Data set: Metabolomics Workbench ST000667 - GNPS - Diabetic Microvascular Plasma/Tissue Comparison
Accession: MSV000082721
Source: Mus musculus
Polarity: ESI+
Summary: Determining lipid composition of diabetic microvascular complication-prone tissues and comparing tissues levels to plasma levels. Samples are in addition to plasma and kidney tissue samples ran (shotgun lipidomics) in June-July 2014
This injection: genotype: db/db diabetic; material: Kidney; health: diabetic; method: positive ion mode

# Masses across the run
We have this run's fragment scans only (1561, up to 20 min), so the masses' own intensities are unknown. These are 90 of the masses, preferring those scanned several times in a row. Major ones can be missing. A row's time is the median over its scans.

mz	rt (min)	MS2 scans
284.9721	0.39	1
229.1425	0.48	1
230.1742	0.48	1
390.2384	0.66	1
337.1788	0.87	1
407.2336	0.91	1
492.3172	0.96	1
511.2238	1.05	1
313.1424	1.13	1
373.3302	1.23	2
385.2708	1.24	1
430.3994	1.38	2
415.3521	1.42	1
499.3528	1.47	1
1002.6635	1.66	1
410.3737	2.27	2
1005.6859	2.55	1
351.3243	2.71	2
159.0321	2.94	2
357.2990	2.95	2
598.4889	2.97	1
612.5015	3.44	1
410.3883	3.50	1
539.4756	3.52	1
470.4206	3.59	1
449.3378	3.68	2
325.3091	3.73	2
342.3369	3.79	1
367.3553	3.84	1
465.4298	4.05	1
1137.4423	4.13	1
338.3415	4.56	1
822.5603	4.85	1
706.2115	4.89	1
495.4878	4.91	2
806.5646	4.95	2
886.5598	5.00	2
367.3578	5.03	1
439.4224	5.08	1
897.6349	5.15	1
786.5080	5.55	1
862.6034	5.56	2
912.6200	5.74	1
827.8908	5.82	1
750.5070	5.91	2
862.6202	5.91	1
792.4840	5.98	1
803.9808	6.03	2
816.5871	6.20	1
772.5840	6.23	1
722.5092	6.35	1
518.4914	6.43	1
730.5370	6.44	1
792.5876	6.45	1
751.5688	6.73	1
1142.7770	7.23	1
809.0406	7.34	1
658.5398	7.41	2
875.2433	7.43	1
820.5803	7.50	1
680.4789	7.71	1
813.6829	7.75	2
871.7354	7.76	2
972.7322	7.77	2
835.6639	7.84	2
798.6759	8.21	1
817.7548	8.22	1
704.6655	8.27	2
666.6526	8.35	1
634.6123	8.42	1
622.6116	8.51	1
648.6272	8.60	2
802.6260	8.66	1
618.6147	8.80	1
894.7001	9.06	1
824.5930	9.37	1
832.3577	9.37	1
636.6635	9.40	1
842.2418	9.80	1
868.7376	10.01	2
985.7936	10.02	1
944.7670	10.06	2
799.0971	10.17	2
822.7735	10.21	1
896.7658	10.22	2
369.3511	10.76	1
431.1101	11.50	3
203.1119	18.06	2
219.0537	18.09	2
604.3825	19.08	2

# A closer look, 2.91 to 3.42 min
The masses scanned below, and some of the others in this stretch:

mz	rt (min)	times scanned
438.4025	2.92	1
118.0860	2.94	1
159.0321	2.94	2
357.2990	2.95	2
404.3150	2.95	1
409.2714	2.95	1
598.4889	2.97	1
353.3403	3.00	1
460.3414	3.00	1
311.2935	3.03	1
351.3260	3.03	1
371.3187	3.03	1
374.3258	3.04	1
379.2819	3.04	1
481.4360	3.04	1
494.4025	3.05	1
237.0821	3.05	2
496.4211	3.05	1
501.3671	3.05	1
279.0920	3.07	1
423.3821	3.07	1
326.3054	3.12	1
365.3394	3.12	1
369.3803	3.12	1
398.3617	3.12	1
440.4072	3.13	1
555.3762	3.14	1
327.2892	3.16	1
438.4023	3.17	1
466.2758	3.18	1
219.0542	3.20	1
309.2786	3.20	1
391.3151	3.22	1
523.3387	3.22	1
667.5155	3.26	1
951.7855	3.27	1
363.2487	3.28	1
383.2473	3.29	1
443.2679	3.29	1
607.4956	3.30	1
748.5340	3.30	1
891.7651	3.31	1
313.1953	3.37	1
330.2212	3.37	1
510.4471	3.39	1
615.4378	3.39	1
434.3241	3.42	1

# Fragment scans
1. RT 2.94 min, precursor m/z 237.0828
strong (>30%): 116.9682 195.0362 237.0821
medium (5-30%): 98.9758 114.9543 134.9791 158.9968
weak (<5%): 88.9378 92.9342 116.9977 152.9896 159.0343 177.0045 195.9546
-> Likely inorganic or metal-containing ion. (p = 0.93)

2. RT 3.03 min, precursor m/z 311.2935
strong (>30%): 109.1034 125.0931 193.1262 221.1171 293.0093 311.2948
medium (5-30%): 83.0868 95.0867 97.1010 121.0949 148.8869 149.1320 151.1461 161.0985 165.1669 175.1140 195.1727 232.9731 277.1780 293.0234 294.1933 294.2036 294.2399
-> Ion C20H39O2+, likely [M+H]+ of C20H38O2; structure open. Much of the strong signal is not assigned to this ion.

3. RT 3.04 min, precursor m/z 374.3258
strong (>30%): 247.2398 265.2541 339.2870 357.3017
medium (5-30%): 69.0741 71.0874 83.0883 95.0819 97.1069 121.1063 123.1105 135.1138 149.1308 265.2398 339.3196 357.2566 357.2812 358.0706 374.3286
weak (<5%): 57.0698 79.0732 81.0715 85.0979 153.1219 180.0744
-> Ion formula C21H44NO4+; adduct and structure open. A better scan would help confirm this.

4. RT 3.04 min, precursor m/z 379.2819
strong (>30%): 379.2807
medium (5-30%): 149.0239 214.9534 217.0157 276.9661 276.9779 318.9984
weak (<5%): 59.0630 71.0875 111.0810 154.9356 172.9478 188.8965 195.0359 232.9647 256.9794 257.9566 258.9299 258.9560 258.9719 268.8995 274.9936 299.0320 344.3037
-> Ion formula probably C21H40NaO4+. This ion alone may not settle the call.

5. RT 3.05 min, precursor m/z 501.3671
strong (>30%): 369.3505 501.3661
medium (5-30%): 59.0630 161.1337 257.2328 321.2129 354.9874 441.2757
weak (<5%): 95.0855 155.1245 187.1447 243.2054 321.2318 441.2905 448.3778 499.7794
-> Ion formula C30H49N2O4+; adduct and structure open. This ion alone may not settle the call. (p = 0.96).
Peaks:
161.1337 C12H17+
501.3661 precursor

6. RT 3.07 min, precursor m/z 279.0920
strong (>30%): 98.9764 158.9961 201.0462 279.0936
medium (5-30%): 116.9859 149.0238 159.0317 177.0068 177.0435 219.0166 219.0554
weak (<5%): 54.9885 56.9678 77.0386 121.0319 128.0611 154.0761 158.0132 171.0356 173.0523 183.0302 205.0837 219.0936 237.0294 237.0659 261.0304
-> Ion formula C18H16OP+; adduct and structure open. Much of the strong signal is not assigned to this ion.

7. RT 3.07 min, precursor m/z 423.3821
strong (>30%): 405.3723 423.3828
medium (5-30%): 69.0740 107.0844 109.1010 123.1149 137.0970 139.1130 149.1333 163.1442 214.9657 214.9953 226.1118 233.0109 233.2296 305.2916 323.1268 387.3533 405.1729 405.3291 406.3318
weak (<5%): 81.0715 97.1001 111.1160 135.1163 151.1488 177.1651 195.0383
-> Ion formula probably C27H51O3+. (p = 0.87).
Peaks:
109.1010 C8H13+
111.1160 C8H15+
135.1163 C10H15+
137.0970 C9H13O+
139.1130 C9H15O+
149.1333 C11H17+
151.1488 C11H19+
177.1651 C13H21+
405.3723 C27H49O2+ (H2O lost)
423.3828 precursor

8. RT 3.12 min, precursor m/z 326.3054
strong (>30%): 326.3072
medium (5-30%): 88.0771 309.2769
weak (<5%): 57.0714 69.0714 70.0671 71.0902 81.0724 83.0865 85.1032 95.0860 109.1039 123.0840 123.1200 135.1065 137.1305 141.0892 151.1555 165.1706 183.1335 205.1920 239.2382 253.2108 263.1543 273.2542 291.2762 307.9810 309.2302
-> Ion formula C20H40NO2+; adduct and structure open. (p = 0.99).
Peaks:
83.0865 C6H11+
95.0860 C7H11+
239.2382 C16H31O+ (C4H9NO lost)
309.2769 C20H37O2+ (NH3 lost)
326.3072 precursor

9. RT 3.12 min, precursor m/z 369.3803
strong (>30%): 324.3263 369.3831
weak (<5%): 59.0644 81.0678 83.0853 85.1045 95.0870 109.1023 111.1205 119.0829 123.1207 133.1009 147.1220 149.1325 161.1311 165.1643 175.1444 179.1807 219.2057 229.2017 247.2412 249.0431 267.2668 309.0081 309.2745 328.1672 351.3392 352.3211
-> [M+H]+ of C23H48N2O; a weak lead is Stearamidopropyl dimethylamine, CCCCCCCCCCCCCCCCCC(=O)NCCCN(C)C or something close to it. A better scan would help confirm this. (p = 0.65).
Peaks:
324.3263 C21H42NO+ (C2H7N lost)
369.3831 precursor

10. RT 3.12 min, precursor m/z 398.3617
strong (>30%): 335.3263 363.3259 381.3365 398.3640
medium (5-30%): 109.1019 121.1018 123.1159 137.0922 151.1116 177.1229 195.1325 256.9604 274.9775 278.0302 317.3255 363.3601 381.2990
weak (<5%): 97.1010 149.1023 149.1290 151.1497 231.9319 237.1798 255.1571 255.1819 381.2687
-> Ion formula C24H48NO3+; adduct and structure open. (p = 0.99).
Peaks:
109.1019 C8H13+
121.1018 C9H13+
123.1159 C9H15+
151.1116 C10H15O+
363.3259 C24H43O2+ (H2O + NH3 lost)
381.3365 C24H45O3+ (NH3 lost)
398.3640 precursor

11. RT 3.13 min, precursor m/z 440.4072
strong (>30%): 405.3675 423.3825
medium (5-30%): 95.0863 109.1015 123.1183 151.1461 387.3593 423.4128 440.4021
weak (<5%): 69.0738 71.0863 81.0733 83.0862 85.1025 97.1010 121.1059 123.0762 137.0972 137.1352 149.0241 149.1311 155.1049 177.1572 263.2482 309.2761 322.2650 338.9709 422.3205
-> Ion formula probably C27H54NO3+. This ion alone may not settle the call. (p = 0.57).
Peaks:
95.0863 C7H11+
109.1015 C8H13+
137.0972 C9H13O+
423.3825 C27H51O3+ (NH3 lost)

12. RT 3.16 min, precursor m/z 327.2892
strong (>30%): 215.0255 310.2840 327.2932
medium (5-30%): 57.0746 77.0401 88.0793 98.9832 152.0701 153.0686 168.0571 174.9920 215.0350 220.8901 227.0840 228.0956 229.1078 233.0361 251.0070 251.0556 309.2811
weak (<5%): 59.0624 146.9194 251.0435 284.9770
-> Ion formula probably C20H39O3+.

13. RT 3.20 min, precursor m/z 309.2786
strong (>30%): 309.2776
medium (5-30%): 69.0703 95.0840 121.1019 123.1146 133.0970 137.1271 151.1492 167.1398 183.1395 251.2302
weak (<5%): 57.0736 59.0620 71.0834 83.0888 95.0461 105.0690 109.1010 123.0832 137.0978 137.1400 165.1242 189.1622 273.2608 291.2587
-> Ion formula probably C20H37O2+.

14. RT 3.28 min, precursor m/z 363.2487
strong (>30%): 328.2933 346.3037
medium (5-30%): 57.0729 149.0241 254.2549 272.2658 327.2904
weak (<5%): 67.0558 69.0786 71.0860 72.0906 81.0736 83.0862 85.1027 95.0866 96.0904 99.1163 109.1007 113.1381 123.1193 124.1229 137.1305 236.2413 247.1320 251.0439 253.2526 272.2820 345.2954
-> Ion formula probably C22H35O4+. Much of the strong signal is not assigned to this ion.

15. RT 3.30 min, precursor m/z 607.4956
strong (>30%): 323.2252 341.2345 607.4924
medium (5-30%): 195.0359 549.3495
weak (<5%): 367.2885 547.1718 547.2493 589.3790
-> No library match. Candidate ion formulas, none certain: C36H68N2O3P+ 0.14.

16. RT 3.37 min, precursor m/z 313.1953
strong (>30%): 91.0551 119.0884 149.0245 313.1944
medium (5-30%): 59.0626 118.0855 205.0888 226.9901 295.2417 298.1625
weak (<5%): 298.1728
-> Ion formula probably C24H25+. This ion alone may not settle the call. Much of the strong signal is not assigned to this ion.

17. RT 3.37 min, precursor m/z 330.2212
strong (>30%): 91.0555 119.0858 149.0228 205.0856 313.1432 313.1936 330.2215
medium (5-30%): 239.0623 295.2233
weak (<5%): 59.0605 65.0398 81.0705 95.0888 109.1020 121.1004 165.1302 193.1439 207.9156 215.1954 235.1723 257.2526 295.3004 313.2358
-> Ion formula probably C24H28N+. (p = 0.76). Class: Benzene and substituted derivatives.
Peaks:
91.0555 C7H7+
119.0858 C9H11+
313.1936 C24H25+ (NH3 lost)
330.2215 precursor

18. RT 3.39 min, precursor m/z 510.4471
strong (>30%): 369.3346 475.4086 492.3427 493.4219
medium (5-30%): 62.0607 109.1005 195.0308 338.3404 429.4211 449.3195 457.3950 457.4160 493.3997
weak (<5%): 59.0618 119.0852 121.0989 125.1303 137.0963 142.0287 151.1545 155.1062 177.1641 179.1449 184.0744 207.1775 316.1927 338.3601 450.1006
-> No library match. No formula scored well. Neutral losses: NH3 to 493.4219. By mass alone: 62.0607 C2H8NO+.

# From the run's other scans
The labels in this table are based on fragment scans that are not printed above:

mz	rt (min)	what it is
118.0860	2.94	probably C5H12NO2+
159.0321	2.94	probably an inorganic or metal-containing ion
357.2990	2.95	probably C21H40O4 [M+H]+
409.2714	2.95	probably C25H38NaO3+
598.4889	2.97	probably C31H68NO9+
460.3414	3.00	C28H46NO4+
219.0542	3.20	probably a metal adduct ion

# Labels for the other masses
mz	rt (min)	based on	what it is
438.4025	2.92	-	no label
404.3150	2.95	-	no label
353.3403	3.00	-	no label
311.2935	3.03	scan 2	probably C20H38O2 [M+H]+ (the spectrum may be mixed)
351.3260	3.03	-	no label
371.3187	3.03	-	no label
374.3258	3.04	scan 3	probably C21H44NO4+
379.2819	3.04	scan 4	tentatively C21H40NaO4+
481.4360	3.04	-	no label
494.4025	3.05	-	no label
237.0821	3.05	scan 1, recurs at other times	probably an inorganic or metal-containing ion (perhaps background, or a peak's tail)
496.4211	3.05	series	likely a PEG-type polymer or detergent, one of a series with steps of C2H4O
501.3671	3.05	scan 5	probably C30H49N2O4+
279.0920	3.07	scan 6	probably C18H16OP+ (the spectrum may be mixed)
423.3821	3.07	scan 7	tentatively C27H51O3+
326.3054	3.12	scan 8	C20H40NO2+
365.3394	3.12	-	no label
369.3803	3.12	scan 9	tentatively Stearamidopropyl dimethylamine or an isomer, C23H48N2O [M+H]+, usually a lab contaminant
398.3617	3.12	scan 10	C24H48NO3+
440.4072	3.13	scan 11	tentatively C27H54NO3+
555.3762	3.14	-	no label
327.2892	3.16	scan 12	tentatively C20H39O3+
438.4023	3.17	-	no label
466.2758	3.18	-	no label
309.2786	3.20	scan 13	tentatively C20H37O2+
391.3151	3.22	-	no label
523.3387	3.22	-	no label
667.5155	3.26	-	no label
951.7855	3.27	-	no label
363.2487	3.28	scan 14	tentatively C22H35O4+ (the spectrum may be mixed)
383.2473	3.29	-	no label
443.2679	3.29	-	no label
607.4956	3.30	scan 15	no label
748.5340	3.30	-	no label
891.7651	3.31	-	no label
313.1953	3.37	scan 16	tentatively C24H25+ (the spectrum may be mixed)
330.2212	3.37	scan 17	tentatively C24H28N+
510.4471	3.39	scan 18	no label
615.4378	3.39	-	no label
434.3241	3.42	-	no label